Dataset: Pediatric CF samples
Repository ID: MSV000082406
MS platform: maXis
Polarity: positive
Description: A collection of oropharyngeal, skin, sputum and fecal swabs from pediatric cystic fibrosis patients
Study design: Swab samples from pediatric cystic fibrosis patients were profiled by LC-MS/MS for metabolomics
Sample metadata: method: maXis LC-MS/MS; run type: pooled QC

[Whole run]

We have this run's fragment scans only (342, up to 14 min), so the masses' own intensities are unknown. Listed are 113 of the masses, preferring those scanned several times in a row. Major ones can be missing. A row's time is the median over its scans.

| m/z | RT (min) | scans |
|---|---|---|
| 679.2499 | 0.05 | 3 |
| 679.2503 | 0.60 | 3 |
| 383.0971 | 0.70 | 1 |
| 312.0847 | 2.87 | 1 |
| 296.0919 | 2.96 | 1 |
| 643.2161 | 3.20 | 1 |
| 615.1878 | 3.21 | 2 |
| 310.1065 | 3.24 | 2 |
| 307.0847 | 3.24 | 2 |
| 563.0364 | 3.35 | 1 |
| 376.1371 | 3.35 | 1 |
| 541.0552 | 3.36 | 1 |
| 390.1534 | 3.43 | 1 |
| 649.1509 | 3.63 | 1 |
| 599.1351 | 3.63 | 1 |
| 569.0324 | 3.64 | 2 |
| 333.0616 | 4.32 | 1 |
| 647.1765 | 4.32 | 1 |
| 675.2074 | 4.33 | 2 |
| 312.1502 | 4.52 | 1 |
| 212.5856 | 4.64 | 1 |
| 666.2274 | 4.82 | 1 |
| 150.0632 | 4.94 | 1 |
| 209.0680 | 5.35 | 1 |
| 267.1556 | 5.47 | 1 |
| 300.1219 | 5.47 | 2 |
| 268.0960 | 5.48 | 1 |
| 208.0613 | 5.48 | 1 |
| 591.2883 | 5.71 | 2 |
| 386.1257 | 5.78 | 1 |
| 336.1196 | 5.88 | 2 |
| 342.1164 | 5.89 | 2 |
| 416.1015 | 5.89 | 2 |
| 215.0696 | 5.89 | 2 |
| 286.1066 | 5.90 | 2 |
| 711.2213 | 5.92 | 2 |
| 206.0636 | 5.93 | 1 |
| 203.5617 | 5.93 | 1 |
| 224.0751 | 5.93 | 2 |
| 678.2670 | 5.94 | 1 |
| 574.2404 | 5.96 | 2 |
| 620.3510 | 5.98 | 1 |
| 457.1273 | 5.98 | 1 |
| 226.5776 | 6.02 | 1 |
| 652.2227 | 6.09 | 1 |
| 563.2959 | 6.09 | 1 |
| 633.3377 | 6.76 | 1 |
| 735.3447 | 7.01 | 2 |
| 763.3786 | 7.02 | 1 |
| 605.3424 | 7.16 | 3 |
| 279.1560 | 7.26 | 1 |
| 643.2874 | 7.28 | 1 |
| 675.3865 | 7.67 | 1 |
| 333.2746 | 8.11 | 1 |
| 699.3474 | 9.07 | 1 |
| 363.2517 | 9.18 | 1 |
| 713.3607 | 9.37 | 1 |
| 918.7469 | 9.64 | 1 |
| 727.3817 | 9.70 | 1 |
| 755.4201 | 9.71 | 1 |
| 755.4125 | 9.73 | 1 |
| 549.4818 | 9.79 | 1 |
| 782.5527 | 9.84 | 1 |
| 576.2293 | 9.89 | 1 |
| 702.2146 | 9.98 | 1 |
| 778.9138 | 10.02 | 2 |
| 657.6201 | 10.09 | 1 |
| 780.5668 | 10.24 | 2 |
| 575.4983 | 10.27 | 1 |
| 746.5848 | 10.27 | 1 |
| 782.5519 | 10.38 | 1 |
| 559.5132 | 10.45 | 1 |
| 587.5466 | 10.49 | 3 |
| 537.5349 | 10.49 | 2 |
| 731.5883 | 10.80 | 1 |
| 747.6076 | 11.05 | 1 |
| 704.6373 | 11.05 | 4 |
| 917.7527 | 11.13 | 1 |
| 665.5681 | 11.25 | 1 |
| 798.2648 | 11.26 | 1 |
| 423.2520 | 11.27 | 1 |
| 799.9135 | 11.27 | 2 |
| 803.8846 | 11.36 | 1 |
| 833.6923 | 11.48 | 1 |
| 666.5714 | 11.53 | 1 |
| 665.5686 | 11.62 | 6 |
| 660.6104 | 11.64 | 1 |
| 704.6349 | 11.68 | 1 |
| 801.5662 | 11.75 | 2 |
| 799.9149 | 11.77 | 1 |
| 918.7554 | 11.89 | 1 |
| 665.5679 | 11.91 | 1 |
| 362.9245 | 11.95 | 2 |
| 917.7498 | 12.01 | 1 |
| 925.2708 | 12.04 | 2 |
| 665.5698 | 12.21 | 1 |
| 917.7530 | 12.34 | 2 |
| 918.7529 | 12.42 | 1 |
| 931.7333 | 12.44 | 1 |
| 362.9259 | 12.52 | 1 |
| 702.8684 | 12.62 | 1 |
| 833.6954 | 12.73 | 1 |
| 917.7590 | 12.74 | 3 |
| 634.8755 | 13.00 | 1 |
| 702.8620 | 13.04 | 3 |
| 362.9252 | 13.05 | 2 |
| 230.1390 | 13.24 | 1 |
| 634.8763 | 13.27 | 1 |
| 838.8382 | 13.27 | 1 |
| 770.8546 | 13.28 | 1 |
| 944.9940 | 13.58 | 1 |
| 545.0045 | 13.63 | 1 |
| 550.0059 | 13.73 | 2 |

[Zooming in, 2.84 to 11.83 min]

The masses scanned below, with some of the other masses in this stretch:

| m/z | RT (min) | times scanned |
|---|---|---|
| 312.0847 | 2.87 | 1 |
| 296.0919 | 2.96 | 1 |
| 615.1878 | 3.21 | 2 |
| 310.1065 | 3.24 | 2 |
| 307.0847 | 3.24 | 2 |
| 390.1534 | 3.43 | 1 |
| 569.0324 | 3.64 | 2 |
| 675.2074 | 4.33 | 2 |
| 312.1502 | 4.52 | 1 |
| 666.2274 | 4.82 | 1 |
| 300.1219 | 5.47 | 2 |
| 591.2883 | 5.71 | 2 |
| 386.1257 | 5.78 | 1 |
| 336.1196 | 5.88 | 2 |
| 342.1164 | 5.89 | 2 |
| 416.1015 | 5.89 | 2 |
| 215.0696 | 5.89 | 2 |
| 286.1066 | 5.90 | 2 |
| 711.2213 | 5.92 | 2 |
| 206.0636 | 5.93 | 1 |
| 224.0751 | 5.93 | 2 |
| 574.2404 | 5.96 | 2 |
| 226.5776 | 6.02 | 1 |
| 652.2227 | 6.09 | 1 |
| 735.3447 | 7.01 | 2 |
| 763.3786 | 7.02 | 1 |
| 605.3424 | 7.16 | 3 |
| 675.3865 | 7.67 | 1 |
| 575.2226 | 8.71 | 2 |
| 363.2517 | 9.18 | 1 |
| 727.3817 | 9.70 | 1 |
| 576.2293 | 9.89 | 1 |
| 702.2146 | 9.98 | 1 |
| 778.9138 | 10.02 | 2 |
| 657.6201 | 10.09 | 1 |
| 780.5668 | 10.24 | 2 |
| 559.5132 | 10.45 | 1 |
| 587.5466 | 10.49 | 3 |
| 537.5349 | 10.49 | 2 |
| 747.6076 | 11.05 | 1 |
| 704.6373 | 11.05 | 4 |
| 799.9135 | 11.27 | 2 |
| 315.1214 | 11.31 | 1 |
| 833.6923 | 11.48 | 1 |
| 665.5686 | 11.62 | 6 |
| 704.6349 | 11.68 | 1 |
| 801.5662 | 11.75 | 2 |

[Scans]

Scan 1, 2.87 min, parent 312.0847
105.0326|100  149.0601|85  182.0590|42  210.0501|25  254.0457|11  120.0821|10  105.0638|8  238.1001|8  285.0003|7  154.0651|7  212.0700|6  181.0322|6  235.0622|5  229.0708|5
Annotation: Candidate ion formulas, none certain: C15H13F3NO3+ 0.10.

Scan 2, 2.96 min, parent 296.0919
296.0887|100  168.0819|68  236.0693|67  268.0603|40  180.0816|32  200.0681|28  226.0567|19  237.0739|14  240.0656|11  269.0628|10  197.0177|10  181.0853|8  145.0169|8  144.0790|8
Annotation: Precursor loses C2H4 to 268.0603.

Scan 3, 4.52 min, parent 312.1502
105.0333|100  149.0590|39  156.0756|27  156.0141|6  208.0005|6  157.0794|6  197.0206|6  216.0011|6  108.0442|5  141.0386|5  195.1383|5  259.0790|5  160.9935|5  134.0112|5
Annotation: Fragments with one fitting formula: 156.0756 C6H10N3O2+, 108.0442 C6H6NO+.

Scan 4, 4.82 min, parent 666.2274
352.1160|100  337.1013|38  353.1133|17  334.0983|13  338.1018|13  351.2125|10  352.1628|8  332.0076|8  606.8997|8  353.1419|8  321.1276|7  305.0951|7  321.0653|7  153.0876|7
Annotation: Candidate ion formulas, none certain: C33H36N3O12+ 0.09.

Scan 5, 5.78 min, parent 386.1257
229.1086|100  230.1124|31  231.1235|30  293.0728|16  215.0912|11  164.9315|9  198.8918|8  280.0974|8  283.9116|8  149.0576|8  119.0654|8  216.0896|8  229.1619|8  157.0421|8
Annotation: Ion formula probably C18H20N5O3S+. (p = 0.57).
Assigned peaks: 157.0421 = C6H9N2OS+; 215.0912 = C11H11N4O+; 216.0896 = C7H14N5OS+; 229.1086 = C12H13N4O+; 231.1235 = C12H15N4O+; 293.0728 = C17H13N2OS+ loss of CH7N3O2

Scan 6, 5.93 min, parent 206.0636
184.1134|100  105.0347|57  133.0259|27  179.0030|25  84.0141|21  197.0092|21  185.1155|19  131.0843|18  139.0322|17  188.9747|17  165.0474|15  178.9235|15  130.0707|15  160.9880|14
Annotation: Fragments with one fitting formula: 131.0843 C10H11+.

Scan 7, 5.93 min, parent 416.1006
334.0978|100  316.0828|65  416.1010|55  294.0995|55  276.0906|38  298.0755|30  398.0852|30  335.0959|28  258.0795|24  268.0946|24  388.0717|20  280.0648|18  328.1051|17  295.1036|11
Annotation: Unknown.

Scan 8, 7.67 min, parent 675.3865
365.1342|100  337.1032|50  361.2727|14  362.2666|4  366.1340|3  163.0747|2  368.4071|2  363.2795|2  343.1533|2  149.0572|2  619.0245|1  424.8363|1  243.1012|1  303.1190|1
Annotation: Candidate ion formulas, none certain: C33H59N2O10S+ 0.11.

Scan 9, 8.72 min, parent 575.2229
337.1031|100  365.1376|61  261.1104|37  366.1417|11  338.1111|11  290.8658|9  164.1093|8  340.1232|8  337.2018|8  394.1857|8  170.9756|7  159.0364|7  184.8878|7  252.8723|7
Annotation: Likely formula C31H36O9 ([M+Na]+, ion C31H36NaO9+). (p = 0.76).
Assigned peaks: 261.1104 = C15H17O4+; 337.1031 = C18H18NaO5+; 338.1111 = C18H19NaO5+•; 365.1376 = C22H21O5+

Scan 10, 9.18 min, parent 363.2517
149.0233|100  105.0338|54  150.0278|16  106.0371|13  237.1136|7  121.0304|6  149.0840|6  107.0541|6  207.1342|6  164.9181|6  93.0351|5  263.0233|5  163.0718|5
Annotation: Candidate ion formulas, none certain: C22H35O4+ 0.48. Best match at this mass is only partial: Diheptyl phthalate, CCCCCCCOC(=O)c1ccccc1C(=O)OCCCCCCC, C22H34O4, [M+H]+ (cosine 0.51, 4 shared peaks).

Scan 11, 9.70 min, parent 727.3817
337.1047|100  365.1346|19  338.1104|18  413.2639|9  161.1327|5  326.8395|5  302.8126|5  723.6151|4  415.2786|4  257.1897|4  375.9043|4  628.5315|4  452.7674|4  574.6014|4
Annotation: Ion formula probably C43H52N4NaO5+. (p = 0.66).
Assigned peaks: 161.1327 = C12H17+; 257.1897 = C18H25O+; 413.2639 = C24H38NaO4+

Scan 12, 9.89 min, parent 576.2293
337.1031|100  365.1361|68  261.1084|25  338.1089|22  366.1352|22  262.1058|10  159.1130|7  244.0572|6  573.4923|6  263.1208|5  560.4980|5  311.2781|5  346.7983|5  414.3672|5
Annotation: Candidate ion formulas, none certain: C29H35N3NaO8+ 0.14.

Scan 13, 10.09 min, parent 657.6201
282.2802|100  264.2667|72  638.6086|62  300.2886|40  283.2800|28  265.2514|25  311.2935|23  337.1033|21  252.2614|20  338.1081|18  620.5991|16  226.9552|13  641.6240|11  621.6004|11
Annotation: Ion formula probably C40H82NO5+. The selected precursor is its M+1 isotope peak. (p = 0.51)

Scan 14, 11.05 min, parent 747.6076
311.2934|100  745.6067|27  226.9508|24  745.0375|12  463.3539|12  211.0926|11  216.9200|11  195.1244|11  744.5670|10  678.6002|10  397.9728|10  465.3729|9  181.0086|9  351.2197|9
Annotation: Not annotated.

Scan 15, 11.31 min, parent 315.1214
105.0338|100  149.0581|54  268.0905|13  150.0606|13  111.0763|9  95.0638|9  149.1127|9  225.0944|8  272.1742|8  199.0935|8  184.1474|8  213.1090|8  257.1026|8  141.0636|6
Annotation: Likely Diethylene glycol dibenzoate, O=C(OCCOCCOC(=O)c1ccccc1)c1ccccc1 or a close isomer (C18H18O5, [M+H]+). (p = 0.81). Likely class: Benzene and substituted derivatives.
Assigned peaks: 105.0338 = C7H5O+
Ranked candidates for C18H18O5 [M+H]+: Diethylene glycol dibenzoate, O=C(OCCOCCOC(=O)c1ccccc1)c1ccccc1: 0.35; not listed: 0.65

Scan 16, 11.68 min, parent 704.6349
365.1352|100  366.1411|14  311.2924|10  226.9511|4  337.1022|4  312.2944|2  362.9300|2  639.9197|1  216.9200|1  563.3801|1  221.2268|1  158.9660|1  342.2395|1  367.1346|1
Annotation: Candidate ion formulas, none certain: C45H86NO2S+ 0.51.

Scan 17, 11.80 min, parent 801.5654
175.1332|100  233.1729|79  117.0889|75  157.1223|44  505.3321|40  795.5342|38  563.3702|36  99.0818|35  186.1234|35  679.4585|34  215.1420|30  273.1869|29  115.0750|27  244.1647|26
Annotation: Fragments with one fitting formula: 157.1223 C9H17O2+, 115.0750 C6H11O2+.

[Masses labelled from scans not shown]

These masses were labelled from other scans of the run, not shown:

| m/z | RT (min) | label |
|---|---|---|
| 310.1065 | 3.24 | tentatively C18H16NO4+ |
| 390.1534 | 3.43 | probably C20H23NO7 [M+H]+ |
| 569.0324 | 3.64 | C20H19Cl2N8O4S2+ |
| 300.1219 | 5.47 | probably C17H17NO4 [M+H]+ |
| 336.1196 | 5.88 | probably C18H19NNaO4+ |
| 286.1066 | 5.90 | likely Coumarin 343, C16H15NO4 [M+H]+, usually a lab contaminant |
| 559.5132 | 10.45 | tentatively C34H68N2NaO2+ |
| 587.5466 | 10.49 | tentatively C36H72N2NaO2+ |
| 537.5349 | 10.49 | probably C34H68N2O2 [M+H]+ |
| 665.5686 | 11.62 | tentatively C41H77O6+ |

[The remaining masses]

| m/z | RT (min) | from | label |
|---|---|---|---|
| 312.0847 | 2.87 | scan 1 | unassigned |
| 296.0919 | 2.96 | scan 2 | unassigned |
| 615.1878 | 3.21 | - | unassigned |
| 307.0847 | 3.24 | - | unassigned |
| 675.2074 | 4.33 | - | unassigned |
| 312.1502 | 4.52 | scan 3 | unassigned |
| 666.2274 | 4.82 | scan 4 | unassigned |
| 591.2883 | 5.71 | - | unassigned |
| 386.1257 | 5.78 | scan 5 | tentatively C18H20N5O3S+ |
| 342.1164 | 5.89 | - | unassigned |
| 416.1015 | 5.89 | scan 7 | unassigned |
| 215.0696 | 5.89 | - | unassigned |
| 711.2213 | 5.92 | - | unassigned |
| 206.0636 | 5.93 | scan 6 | unassigned |
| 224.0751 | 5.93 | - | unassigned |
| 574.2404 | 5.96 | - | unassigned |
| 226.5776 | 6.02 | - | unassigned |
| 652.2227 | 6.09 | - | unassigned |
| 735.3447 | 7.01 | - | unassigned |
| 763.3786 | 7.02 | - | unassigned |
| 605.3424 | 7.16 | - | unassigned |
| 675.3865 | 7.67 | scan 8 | unassigned |
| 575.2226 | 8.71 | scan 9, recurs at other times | probably C31H36O9 [M+Na]+ (perhaps background, or a peak's tail) |
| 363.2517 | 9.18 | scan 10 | unassigned |
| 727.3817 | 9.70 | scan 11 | tentatively C43H52N4NaO5+ |
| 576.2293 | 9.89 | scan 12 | unassigned |
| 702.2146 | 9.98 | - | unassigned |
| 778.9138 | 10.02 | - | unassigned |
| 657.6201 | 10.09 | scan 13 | perhaps an isotope peak of C40H82NO5+ |
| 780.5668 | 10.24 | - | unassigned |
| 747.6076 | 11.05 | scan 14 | unassigned |
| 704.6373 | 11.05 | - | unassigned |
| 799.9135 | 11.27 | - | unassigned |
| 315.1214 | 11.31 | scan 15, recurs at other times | likely Diethylene glycol dibenzoate or an isomer, C18H18O5 [M+H]+, usually a lab contaminant (perhaps background, or a peak's tail) |
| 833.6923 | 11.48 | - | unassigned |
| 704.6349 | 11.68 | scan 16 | unassigned |
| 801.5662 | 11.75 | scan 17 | unassigned |